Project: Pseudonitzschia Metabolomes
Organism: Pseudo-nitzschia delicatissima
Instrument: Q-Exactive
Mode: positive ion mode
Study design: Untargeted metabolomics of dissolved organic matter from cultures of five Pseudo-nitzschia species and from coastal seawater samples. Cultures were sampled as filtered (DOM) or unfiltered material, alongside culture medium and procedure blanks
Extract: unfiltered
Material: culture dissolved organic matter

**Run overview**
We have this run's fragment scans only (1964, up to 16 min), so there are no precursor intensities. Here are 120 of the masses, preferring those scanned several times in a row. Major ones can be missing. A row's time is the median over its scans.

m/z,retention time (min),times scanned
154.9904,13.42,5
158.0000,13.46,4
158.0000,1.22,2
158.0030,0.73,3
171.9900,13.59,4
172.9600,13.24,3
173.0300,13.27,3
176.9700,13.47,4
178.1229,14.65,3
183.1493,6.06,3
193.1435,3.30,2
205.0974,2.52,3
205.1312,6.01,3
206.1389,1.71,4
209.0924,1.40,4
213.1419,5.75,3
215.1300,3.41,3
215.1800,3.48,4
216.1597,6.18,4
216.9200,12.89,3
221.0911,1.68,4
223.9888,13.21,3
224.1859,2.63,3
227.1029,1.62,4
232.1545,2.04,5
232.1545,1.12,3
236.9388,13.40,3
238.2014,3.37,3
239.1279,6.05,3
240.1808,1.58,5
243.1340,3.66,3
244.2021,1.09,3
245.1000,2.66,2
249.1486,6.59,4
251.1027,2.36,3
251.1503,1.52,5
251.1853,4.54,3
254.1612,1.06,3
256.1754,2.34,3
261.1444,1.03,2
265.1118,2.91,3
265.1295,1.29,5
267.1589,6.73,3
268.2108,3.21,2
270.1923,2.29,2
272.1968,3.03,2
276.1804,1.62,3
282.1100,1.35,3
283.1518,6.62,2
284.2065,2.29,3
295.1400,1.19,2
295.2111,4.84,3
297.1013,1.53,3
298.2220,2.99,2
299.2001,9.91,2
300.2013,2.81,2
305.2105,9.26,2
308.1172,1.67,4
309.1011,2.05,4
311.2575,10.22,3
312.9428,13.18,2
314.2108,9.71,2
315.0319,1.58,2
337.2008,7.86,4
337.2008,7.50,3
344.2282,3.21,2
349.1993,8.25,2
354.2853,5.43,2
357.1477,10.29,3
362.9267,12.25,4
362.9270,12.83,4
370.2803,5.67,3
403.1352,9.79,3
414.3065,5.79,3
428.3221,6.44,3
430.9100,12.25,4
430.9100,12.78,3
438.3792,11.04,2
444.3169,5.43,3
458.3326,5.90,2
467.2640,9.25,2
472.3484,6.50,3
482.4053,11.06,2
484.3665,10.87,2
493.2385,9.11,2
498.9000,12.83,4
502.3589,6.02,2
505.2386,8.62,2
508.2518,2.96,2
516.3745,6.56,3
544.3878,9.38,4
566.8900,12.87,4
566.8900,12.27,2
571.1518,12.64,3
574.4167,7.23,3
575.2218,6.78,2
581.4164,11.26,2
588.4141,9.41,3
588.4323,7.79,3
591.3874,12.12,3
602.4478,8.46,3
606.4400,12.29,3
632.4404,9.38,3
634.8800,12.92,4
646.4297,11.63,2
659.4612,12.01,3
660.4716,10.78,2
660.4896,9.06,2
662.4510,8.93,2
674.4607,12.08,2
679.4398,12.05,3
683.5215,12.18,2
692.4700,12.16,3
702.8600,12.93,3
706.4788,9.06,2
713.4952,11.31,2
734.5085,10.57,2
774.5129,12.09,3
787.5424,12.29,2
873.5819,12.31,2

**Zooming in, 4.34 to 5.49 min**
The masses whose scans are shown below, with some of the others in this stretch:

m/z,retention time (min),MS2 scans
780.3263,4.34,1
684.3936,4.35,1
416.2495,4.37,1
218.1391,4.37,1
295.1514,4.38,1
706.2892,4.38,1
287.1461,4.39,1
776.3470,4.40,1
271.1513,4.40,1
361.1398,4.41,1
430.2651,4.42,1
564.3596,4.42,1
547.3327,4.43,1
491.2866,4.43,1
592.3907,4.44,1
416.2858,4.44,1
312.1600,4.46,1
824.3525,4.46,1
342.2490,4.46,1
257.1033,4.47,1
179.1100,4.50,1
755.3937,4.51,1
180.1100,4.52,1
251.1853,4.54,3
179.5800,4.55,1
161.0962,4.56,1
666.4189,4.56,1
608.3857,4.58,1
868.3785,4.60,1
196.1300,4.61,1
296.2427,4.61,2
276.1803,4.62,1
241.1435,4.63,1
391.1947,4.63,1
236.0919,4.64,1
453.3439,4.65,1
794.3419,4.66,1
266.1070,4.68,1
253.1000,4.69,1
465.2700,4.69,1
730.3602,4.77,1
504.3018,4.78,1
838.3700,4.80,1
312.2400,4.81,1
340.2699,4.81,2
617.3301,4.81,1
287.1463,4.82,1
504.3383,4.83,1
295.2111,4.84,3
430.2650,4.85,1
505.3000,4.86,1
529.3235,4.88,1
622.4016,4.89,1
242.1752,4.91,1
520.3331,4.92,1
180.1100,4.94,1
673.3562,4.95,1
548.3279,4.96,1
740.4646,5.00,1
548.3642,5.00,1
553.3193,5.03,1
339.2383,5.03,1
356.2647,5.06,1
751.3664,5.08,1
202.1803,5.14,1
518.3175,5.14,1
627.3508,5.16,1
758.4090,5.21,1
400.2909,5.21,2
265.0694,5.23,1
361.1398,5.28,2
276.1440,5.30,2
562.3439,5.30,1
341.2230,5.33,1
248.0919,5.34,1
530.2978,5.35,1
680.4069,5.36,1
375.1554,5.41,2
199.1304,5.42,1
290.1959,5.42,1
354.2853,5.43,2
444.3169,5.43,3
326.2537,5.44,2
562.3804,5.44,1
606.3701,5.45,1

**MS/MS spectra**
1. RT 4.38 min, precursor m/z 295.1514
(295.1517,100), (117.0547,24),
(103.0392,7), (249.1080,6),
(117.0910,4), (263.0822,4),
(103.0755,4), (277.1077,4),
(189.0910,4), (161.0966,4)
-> By mass alone: 117.0910 C6H13O2+, 117.0547 C5H9O3+, 103.0755 C5H11O2+, 103.0392 C4H7O3+.

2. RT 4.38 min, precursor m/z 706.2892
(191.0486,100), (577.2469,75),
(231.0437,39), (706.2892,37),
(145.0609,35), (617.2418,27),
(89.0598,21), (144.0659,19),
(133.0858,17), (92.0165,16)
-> Mass differences fit C5H7NO3 to 577.2469. By mass alone: 145.0609 C5H9N2O3+, 144.0659 C6H10NO3+, 133.0858 C6H13O3+, 89.0598 C4H9O2+. Possible markers: 133.0858 (polyethylene glycol unit), 89.0598 (polyethylene glycol unit).

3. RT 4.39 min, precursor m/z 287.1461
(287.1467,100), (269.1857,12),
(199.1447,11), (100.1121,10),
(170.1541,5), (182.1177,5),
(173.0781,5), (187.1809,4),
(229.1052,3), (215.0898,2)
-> Tentative composition C12H24NaO6+. This scan alone may not settle the call.

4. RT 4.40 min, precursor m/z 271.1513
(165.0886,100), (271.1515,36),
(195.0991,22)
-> Tentative composition C12H24NaO5+. Another ion of the same compound would help confirm this.
Peak formulas, by exact mass: 165.0886 = C8H14NaO2+ | 195.0991 = C9H16NaO3+ | 271.1515 = C12H24NaO5+ (precursor)

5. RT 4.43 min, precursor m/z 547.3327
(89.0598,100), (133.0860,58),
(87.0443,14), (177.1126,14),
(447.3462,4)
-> [M+H]+ of C24H50O13, probably dodecaethylene glycol, OCCOCCOCCOCCOCCOCCOCCOCCOCCOCCOCCOCCO. Likely class: Organooxygen compounds.
Candidates for C24H50O13 [M+H]+, with the chance of each: dodecaethylene glycol, OCCOCCOCCOCCOCCOCCOCCOCCOCCOCCOCCOCCO (84%) | none of these (16%)
Peak formulas, by exact mass: 87.0443 = C4H7O2+ | 89.0598 = C4H9O2+ (piece *CCOCCO) | 133.0860 = C6H13O3+ (piece *CCOCCOCCO) | 177.1126 = C8H17O4+ (piece *CCOCCOCCOCCO)

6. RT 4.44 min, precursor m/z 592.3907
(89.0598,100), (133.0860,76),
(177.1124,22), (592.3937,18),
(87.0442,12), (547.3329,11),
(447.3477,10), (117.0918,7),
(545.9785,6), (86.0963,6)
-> Likely formula C26H54O13 ([M+NH4]+, ion C26H58NO13+). Likely class: Organooxygen compounds.
Peak formulas, by exact mass: 87.0442 = C4H7O2+ | 89.0598 = C4H9O2+ | 117.0918 = C6H13O2+ | 133.0860 = C6H13O3+ | 177.1124 = C8H17O4+ | 547.3329 = C24H51O13+ | 592.3937 = C26H58NO13+ (precursor)

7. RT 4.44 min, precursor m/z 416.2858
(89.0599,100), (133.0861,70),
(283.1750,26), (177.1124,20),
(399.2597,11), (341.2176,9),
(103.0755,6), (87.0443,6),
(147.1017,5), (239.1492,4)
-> Likely formula C18H38O9 ([M+NH4]+, ion C18H42NO9+). Likely class: Organooxygen compounds.
Candidates for C18H38O9 [M+NH4]+, with the chance of each: 3,6,9,12,15,18,21,24-octaoxahexacosan-1-ol, CCOCCOCCOCCOCCOCCOCCOCCOCCO (23%) | none of these (77%)
Peak formulas, by exact mass: 87.0443 = C4H7O2+ | 89.0599 = C4H9O2+ | 103.0755 = C5H11O2+ | 133.0861 = C6H13O3+ | 147.1017 = C7H15O3+ | 177.1124 = C8H17O4+ | 239.1492 = C10H23O6+ | 283.1750 = C12H27O7+ | 341.2176 = C15H33O8+ | 399.2597 = C18H39O9+

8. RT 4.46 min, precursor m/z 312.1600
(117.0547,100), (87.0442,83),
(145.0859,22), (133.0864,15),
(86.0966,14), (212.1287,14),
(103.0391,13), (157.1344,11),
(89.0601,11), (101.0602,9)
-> Tentative composition C19H22NO3+.
Candidates, with the chance of each: Tanshinone Iia, Cc1coc2c1C(=O)C(=O)c1c-2ccc2c1CCCC2(C)C as [M+NH4]+ (25%) | 2-(3-methyl-N-phenacylanilino)ethyl acetate, CC(=O)OCCN(CC(=O)c1ccccc1)c1cccc(C)c1 as [M+H]+ (7%) | none of these (68%)
Peak formulas, by exact mass: 86.0966 = C5H12N+ | 87.0442 = C4H7O2+ | 101.0602 = C5H9O2+ | 103.0391 = C4H7O3+ | 117.0547 = C5H9O3+ | 145.0859 = C7H13O3+ | 212.1287 = C11H18NO3+

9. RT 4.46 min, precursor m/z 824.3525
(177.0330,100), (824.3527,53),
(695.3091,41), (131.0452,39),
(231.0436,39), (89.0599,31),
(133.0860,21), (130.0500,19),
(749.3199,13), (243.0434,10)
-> Mass differences fit C2H5NO2 to 749.3199, C5H7NO3 to 695.3091. By mass alone: 133.0860 C6H13O3+, 130.0500 C5H8NO3+, 89.0599 C4H9O2+. Possible markers: 133.0860 (polyethylene glycol unit), 89.0599 (polyethylene glycol unit).

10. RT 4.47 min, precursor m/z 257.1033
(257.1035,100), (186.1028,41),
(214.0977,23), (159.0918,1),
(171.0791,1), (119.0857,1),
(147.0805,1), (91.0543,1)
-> [M+H]+ of C13H12N4O2, probably Lumiflavin, Cc1cc2nc3c(O)nc(=O)nc-3n(C)c2cc1C. Likely class: Pteridines and derivatives.
Candidates for C13H12N4O2 [M+H]+, with the chance of each: Lumiflavin, Cc1cc2nc3c(O)nc(=O)nc-3n(C)c2cc1C (82%) | none of these (18%)
Peak formulas, by exact mass: 186.1028 = C11H12N3+ | 214.0977 = C12H12N3O+ | 257.1035 = C13H13N4O2+ (precursor)

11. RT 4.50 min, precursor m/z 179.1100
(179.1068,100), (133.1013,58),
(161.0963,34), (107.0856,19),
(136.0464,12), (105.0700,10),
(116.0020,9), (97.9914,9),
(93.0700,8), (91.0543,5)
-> Unassigned.

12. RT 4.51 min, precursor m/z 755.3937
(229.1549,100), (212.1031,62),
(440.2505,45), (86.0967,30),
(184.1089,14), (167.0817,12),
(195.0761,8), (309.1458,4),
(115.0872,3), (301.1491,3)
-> By mass alone: 167.0817 C8H11N2O2+, 86.0967 C5H12N+. Possible markers: 86.0967 (leucine or isoleucine immonium).

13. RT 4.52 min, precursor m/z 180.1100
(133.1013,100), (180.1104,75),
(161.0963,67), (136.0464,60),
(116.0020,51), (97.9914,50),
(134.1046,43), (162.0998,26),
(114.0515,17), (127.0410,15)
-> Composition C11H15O2+; not identified further. The selected precursor is its M+1 isotope peak.

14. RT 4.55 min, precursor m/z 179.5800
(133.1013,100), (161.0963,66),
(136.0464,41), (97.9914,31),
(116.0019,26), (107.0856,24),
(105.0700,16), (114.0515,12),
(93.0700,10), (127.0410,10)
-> No annotation.

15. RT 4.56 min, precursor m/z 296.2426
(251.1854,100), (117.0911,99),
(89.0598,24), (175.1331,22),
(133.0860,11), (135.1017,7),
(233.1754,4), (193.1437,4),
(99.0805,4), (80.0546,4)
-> Tentatively CCOCC(C)OCC(C)OCC(C)OCC(C)O (C14H30O5, [M+NH4]+).
Candidates for C14H30O5 [M+NH4]+, with the chance of each: CCOCC(C)OCC(C)OCC(C)OCC(C)O (62%) | 2-[2-[2-(2-ethoxypropoxy)propoxy]propoxy]propan-1-ol, CCOC(C)COC(C)COC(C)COC(C)CO (6%) | none of these (32%)
Peak formulas, by exact mass: 89.0598 = C4H9O2+ | 117.0911 = C6H13O2+ | 133.0860 = C6H13O3+ | 135.1017 = C6H15O3+ | 233.1754 = C12H25O4+ | 251.1854 = C12H27O5+

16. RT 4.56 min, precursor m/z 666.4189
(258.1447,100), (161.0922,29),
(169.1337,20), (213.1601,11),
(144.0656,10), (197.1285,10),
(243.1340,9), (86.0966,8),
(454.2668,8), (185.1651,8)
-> By mass alone: 169.1337 C9H17N2O+, 161.0922 C6H13N2O3+, 144.0656 C6H10NO3+, 86.0966 C5H12N+.

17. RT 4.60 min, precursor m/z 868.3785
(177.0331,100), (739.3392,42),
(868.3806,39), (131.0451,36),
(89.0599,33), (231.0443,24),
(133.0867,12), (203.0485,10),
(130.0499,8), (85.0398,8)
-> By mass alone: 133.0867 C6H13O3+, 130.0499 C5H8NO3+, 89.0599 C4H9O2+, 85.0398 C3H5N2O+. Possible markers: 89.0599 (polyethylene glycol unit).

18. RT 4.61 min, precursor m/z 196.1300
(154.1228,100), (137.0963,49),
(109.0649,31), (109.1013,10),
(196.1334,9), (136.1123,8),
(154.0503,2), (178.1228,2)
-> Unassigned.

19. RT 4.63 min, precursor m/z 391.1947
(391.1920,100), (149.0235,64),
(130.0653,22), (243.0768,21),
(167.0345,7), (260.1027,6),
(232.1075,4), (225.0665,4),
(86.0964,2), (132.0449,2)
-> Tentative composition C16H32NaO9+. Another ion of the same compound would help confirm this.
Peak formulas, by exact mass: 149.0235 = C8H5O3+ | 167.0345 = C8H7O4+ | 391.1920 = C16H32NaO9+ (precursor)

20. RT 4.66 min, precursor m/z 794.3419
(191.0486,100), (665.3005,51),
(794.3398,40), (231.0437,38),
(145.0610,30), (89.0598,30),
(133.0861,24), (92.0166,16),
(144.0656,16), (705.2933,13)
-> Mass differences fit C5H7NO3 to 665.3005. By mass alone: 145.0610 C5H9N2O3+, 144.0656 C6H10NO3+, 133.0861 C6H13O3+, 89.0598 C4H9O2+. Possible markers: 133.0861 (polyethylene glycol unit), 89.0598 (polyethylene glycol unit).

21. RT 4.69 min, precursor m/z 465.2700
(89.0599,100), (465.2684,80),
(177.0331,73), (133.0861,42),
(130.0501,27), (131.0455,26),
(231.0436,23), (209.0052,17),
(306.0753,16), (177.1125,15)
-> By mass alone: 133.0861 C6H13O3+, 130.0501 C5H8NO3+, 89.0599 C4H9O2+. Possible markers: 133.0861 (polyethylene glycol unit), 89.0599 (polyethylene glycol unit).

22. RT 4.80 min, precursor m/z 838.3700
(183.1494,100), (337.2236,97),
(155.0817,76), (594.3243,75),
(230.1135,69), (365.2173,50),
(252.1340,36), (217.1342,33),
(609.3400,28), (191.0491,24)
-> By mass alone: 155.0817 C7H11N2O2+.

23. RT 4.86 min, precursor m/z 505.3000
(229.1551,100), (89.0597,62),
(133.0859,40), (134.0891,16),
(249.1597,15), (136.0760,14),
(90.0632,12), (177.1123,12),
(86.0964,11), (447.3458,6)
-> By mass alone: 136.0760 C8H10NO+, 133.0859 C6H13O3+, 89.0597 C4H9O2+, 86.0964 C5H12N+. Possible markers: 133.0859 (polyethylene glycol unit), 89.0597 (polyethylene glycol unit).

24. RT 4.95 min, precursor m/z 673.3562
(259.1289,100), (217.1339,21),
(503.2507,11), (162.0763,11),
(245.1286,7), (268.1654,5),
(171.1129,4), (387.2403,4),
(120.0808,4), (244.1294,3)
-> By mass alone: 162.0763 C6H12NO4+.

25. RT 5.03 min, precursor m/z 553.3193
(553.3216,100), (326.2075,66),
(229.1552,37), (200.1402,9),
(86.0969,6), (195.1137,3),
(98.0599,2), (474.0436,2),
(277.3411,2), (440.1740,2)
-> Likely formula C24H50O12 ([M+Na]+, ion C24H50NaO12+). Likely class: Organooxygen compounds. Another ion of the same compound would help confirm this.

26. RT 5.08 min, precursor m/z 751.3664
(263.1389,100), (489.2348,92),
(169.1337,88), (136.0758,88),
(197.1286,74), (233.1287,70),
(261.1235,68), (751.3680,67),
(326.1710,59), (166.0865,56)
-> Likely CC(C)C(NC(=O)C1CCCN1C(=O)C(N)Cc1ccc(O)cc1)C(=O)NC(CCC(=O)O)C(=O)N1CCCC1C(=O)NC(Cc1ccccc1)C(=O)O or a close isomer (C38H50N6O10, [M+H]+). Likely class: Carboxylic acids and derivatives.
Peak formulas, by exact mass: 136.0758 = C8H10NO+ | 166.0865 = C9H12NO2+ | 169.1337 = C9H17N2O+ | 197.1286 = C10H17N2O2+ | 233.1287 = C13H17N2O2+ | 261.1235 = C14H17N2O3+ | 263.1389 = C14H19N2O3+ | 326.1710 = C15H24N3O5+ | 489.2348 = C24H33N4O7+ | 751.3680 = C38H51N6O10+ (precursor)

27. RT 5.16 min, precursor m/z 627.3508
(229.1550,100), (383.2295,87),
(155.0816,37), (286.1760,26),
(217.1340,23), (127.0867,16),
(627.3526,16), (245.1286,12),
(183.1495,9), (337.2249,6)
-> Likely Isoleucine, L-prolyl-phenylalanyl-prolylglycyl-prolyl-, CCC(C)C(NC(=O)C1CCCN1C(=O)CNC(=O)C1CCCN1C(=O)C(Cc1ccccc1)NC(=O)C1CCCN1)C(=O)O or a close isomer (C32H46N6O7, [M+H]+). Likely class: Polypeptides.
Peak formulas, by exact mass: 127.0867 = C6H11N2O+ | 155.0816 = C7H11N2O2+ | 183.1495 = C10H19N2O+ | 217.1340 = C13H17N2O+ | 229.1550 = C11H21N2O3+ | 245.1286 = C14H17N2O2+ | 286.1760 = C13H24N3O4+ | 383.2295 = C18H31N4O5+ | 627.3526 = C32H47N6O7+ (precursor)

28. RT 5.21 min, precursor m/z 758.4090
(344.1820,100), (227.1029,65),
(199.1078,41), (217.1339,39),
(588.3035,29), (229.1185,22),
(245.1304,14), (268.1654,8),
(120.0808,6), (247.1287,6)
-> Likely formula C37H55N7O10 ([M+H]+, ion C37H56N7O10+). Likely class: Carboxylic acids and derivatives.
Candidates for C37H55N7O10 [M+H]+, with the chance of each: CC(NC(=O)C(N)C(C)C)C(=O)N1CCCC1C(=O)NC(Cc1ccccc1)C(=O)N1CCCC1C(=O)NC(CCC(=O)O)C(=O)NC(C(=O)O)C(C)C (in silico) (22%) | none of these (78%)
Peak formulas, by exact mass: 120.0808 = C8H10N+ | 199.1078 = C9H15N2O3+ | 217.1339 = C13H17N2O+ | 227.1029 = C10H15N2O4+ | 229.1185 = C10H17N2O4+ | 247.1287 = C10H19N2O5+ | 268.1654 = C13H22N3O3+ | 588.3035 = C29H42N5O8+

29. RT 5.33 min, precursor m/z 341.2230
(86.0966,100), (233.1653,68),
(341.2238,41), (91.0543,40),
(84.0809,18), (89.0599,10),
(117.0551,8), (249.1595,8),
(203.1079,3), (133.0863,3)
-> Likely formula C21H28N2O2 ([M+H]+, ion C21H29N2O2+).
Peak formulas, by exact mass: 84.0809 = C5H10N+ | 86.0966 = C5H12N+ | 91.0543 = C7H7+ | 233.1653 = C14H21N2O+ | 249.1595 = C14H21N2O2+ | 341.2238 = C21H29N2O2+ (precursor)

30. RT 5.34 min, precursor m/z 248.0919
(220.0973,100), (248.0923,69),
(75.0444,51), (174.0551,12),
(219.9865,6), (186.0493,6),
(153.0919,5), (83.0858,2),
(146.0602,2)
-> Likely formula C13H13NO4 ([M+H]+, ion C13H14NO4+).
Candidates for C13H13NO4 [M+H]+, with the chance of each: COC(OC)c1cc(C(=O)O)nc2ccccc12 (in silico) (13%) | none of these (87%)
Peak formulas, by exact mass: 75.0444 = C3H7O2+ | 174.0551 = C10H8NO2+ | 220.0973 = C12H14NO3+ | 248.0923 = C13H14NO4+ (precursor)

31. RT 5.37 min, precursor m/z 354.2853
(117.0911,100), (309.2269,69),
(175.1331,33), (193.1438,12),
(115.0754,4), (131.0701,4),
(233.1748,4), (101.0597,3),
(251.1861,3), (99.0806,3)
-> Likely formula C17H36O6 ([M+NH4]+, ion C17H40NO6+). Likely class: Organooxygen compounds.
Candidates for C17H36O6 [M+NH4]+, with the chance of each: CCOCC(C)OCC(C)OCC(C)OCC(C)OCC(C)O (43%) | CCOC(C)COC(C)COC(C)COC(C)COC(C)CO (11%) | CCOCCCOCCCOCCCOCCCOCCCO (in silico) (3%) | none of these (43%)
Peak formulas, by exact mass: 115.0754 = C6H11O2+ | 117.0911 = C6H13O2+ | 175.1331 = C9H19O3+ | 193.1438 = C9H21O4+ | 309.2269 = C15H33O6+

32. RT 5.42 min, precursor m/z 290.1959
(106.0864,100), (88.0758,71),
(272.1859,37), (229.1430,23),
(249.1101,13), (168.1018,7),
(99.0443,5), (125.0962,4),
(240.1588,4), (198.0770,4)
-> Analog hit: a known compound | O=C(CCCCCCCCCO)N(CCO)CCO | [M+H]+ | delta +13.9793 | +O -H2. Likely C14H27NO5, observed as [M+H]+. The link is tentative.
Peak formulas, by exact mass: 88.0758 = C4H10NO+ | 106.0864 = C4H12NO2+ | 125.0962 = C8H13O+ | 229.1430 = C12H21O4+ | 272.1859 = C14H26NO4+

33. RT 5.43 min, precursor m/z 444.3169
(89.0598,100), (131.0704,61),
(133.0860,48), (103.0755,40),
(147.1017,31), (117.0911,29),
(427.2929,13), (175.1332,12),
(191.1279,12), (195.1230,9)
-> Likely formula C20H42O9 ([M+NH4]+, ion C20H46NO9+). Likely class: Organooxygen compounds.
Peak formulas, by exact mass: 89.0598 = C4H9O2+ | 103.0755 = C5H11O2+ | 117.0911 = C6H13O2+ | 131.0704 = C6H11O3+ | 133.0860 = C6H13O3+ | 147.1017 = C7H15O3+ | 175.1332 = C9H19O3+ | 191.1279 = C9H19O4+ | 195.1230 = C8H19O5+

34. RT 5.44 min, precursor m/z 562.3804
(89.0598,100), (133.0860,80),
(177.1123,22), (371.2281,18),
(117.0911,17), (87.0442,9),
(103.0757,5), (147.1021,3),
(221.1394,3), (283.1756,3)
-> Likely formula C25H52O12 ([M+NH4]+, ion C25H56NO12+). Likely class: Organooxygen compounds.
Candidates for C25H52O12 [M+NH4]+, with the chance of each: CC(C)OCCOCCOCCOCCOCCOCCOCCOCCOCCOCCOCCO (6%) | CCOCCOCCOCCOCCOCCOCCOCCOCCOCCOCCOCCOC (5%) | CC(COCCOCCOCCOCCOCCO)OCC(C)OCC(C)OCCOCCOCCO (in silico) (4%) | none of these (85%)
Peak formulas, by exact mass: 87.0442 = C4H7O2+ | 89.0598 = C4H9O2+ | 103.0757 = C5H11O2+ | 117.0911 = C6H13O2+ | 133.0860 = C6H13O3+ | 177.1123 = C8H17O4+ | 371.2281 = C16H35O9+

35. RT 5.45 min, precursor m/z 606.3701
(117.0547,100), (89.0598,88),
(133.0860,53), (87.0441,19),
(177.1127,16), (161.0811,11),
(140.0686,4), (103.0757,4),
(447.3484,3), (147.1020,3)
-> Tentative composition C26H56NO14+.
Peak formulas, by exact mass: 87.0441 = C4H7O2+ | 89.0598 = C4H9O2+ | 117.0547 = C5H9O3+ | 133.0860 = C6H13O3+ | 161.0811 = C7H13O4+ | 177.1127 = C8H17O4+

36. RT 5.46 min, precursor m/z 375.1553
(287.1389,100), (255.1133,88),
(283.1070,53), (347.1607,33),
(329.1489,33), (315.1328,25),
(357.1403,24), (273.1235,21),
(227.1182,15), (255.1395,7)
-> Likely formula C19H22N2O6 ([M+H]+, ion C19H23N2O6+).
Candidates for C19H22N2O6 [M+H]+, with the chance of each: COC(=O)CCc1c(C=O)[nH]c(C=C2NC(=O)C(CCC(=O)O)=C2C)c1C (in silico) (8%) | Cc1c(C=O)[nH]c(Cc2[nH]c(C=O)c(C)c2CCC(=O)O)c1CCC(=O)O (4%) | COC(=O)CCc1c(C=C2NC(=O)C(C)=C2CCC(=O)O)[nH]c(C=O)c1C (in silico) (3%) | COC(=O)CCC1=C(C)C(=O)NC1=Cc1[nH]c(C=O)c(C)c1CCC(=O)O (in silico) (3%) | none of these (82%)
Peak formulas, by exact mass: 227.1182 = C14H15N2O+ | 255.1133 = C15H15N2O2+ | 273.1235 = C15H17N2O3+ | 283.1070 = C16H15N2O3+ | 287.1389 = C16H19N2O3+ | 329.1489 = C18H21N2O4+ | 347.1607 = C18H23N2O5+

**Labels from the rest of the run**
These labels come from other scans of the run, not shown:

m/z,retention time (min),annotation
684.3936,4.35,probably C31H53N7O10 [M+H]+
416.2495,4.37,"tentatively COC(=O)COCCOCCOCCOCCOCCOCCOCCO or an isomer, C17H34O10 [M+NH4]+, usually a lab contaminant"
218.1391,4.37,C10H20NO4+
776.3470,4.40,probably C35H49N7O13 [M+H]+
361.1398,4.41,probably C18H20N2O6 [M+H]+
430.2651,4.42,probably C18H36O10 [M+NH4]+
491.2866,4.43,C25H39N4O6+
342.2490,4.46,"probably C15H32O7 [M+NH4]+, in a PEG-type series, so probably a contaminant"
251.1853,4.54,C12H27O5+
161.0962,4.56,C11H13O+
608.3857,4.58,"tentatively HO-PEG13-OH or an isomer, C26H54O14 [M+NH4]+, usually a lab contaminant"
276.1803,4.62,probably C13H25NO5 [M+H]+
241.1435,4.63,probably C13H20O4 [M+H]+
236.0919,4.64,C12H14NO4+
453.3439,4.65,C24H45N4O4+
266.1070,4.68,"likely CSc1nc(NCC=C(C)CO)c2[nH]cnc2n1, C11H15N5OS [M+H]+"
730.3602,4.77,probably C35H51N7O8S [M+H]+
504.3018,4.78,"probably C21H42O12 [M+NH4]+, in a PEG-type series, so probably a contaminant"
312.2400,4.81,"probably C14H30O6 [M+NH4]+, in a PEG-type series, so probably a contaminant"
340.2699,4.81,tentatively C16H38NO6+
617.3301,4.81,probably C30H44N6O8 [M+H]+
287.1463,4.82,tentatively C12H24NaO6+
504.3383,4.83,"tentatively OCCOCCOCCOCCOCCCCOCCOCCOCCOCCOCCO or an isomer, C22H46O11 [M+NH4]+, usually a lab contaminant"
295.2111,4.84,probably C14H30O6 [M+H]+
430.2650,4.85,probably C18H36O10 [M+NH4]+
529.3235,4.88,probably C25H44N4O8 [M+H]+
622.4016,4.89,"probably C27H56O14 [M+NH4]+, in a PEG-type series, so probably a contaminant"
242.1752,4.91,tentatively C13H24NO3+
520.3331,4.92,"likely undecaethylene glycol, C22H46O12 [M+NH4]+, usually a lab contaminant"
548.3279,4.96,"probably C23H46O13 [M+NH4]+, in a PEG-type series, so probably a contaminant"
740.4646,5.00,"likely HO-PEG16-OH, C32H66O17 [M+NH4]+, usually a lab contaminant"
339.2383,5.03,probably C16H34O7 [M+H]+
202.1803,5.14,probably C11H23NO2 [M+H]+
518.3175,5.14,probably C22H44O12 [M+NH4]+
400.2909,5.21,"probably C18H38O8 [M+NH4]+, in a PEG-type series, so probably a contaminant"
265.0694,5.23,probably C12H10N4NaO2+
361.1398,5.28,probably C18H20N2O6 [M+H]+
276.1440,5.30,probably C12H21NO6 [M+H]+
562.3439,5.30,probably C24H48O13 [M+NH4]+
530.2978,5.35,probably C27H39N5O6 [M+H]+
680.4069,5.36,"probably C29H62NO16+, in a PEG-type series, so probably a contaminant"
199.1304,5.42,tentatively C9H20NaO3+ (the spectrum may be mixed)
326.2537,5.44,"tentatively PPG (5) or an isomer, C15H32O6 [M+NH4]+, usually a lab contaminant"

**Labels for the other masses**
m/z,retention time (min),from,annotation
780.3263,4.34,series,"likely an ethoxylated polymer, in a series with steps of C2H4O"
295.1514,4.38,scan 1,unknown
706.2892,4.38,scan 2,unknown
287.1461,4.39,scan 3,tentatively C12H24NaO6+
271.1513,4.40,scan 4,tentatively C12H24NaO5+
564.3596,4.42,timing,"probably [M+NH4]+ of the molecule that gives 547.3327 (likely dodecaethylene glycol), usually a lab contaminant"
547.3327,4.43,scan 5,"likely dodecaethylene glycol, C24H50O13 [M+H]+, usually a lab contaminant"
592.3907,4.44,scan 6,probably C26H54O13 [M+NH4]+
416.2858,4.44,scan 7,"probably C18H38O9 [M+NH4]+, in a PEG-type series, so probably a contaminant"
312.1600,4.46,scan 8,tentatively C19H22NO3+
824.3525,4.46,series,"likely an ethoxylated polymer, in a series with steps of C2H4O"
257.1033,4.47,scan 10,"likely Lumiflavin, C13H12N4O2 [M+H]+"
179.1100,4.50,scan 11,unknown
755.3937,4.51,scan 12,unknown
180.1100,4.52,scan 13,perhaps an isotope peak of C11H15O2+
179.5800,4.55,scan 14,unknown
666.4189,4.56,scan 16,unknown
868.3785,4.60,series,"likely an ethoxylated polymer, in a series with steps of C2H4O"
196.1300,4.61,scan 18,unknown
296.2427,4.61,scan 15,"tentatively CCOCC(C)OCC(C)OCC(C)OCC(C)O, C14H30O5 [M+NH4]+, usually a lab contaminant"
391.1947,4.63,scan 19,tentatively C16H32NaO9+
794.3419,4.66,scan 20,unknown
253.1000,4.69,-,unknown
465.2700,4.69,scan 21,unknown
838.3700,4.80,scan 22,unknown
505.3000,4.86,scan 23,unknown
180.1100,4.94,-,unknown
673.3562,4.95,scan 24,unknown
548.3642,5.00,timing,probably [M+NH4]+ of the molecule that gives 553.3193 (C24H50O12)
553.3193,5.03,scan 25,probably C24H50O12 [M+Na]+
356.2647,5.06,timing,probably [M+NH4]+ of the molecule that gives 339.2383 (C16H34O7)
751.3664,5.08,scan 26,"likely CC(C)C(NC(=O)C1CCCN1C(=O)C(N)Cc1ccc(O)cc1)C(=O)NC(CCC(=O)O)C(=O)N1CCCC1C(=O)NC(Cc1ccccc1)C(=O)O or an isomer, C38H50N6O10 [M+H]+"
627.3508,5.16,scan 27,"likely Isoleucine, L-prolyl-phenylalanyl-prolylglycyl-prolyl- or an isomer, C32H46N6O7 [M+H]+"
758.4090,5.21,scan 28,probably C37H55N7O10 [M+H]+
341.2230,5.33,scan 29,probably C21H28N2O2 [M+H]+
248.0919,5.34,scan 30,probably C13H13NO4 [M+H]+
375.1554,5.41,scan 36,probably C19H22N2O6 [M+H]+
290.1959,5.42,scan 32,probably C14H27NO5 [M+H]+
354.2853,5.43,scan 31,probably C17H36O6 [M+NH4]+
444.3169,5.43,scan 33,"probably C20H42O9 [M+NH4]+, in a PEG-type series, so probably a contaminant"
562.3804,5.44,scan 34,"probably C25H52O12 [M+NH4]+, in a PEG-type series, so probably a contaminant"
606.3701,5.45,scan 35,tentatively C26H56NO14+

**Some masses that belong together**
- At 4.43 min, 2 masses probably come from one molecule, likely dodecaethylene glycol (C24H50O13), usually a lab contaminant: 547.3327 [M+H]+ and 564.3596 [M+NH4]+.
- At 5.03 min, 2 masses probably come from one molecule, C24H50O12: 553.3193 [M+Na]+ and 548.3642 [M+NH4]+.
- At 5.03 min, 2 masses probably come from one molecule, C16H34O7: 339.2383 [M+H]+ and 356.2647 [M+NH4]+.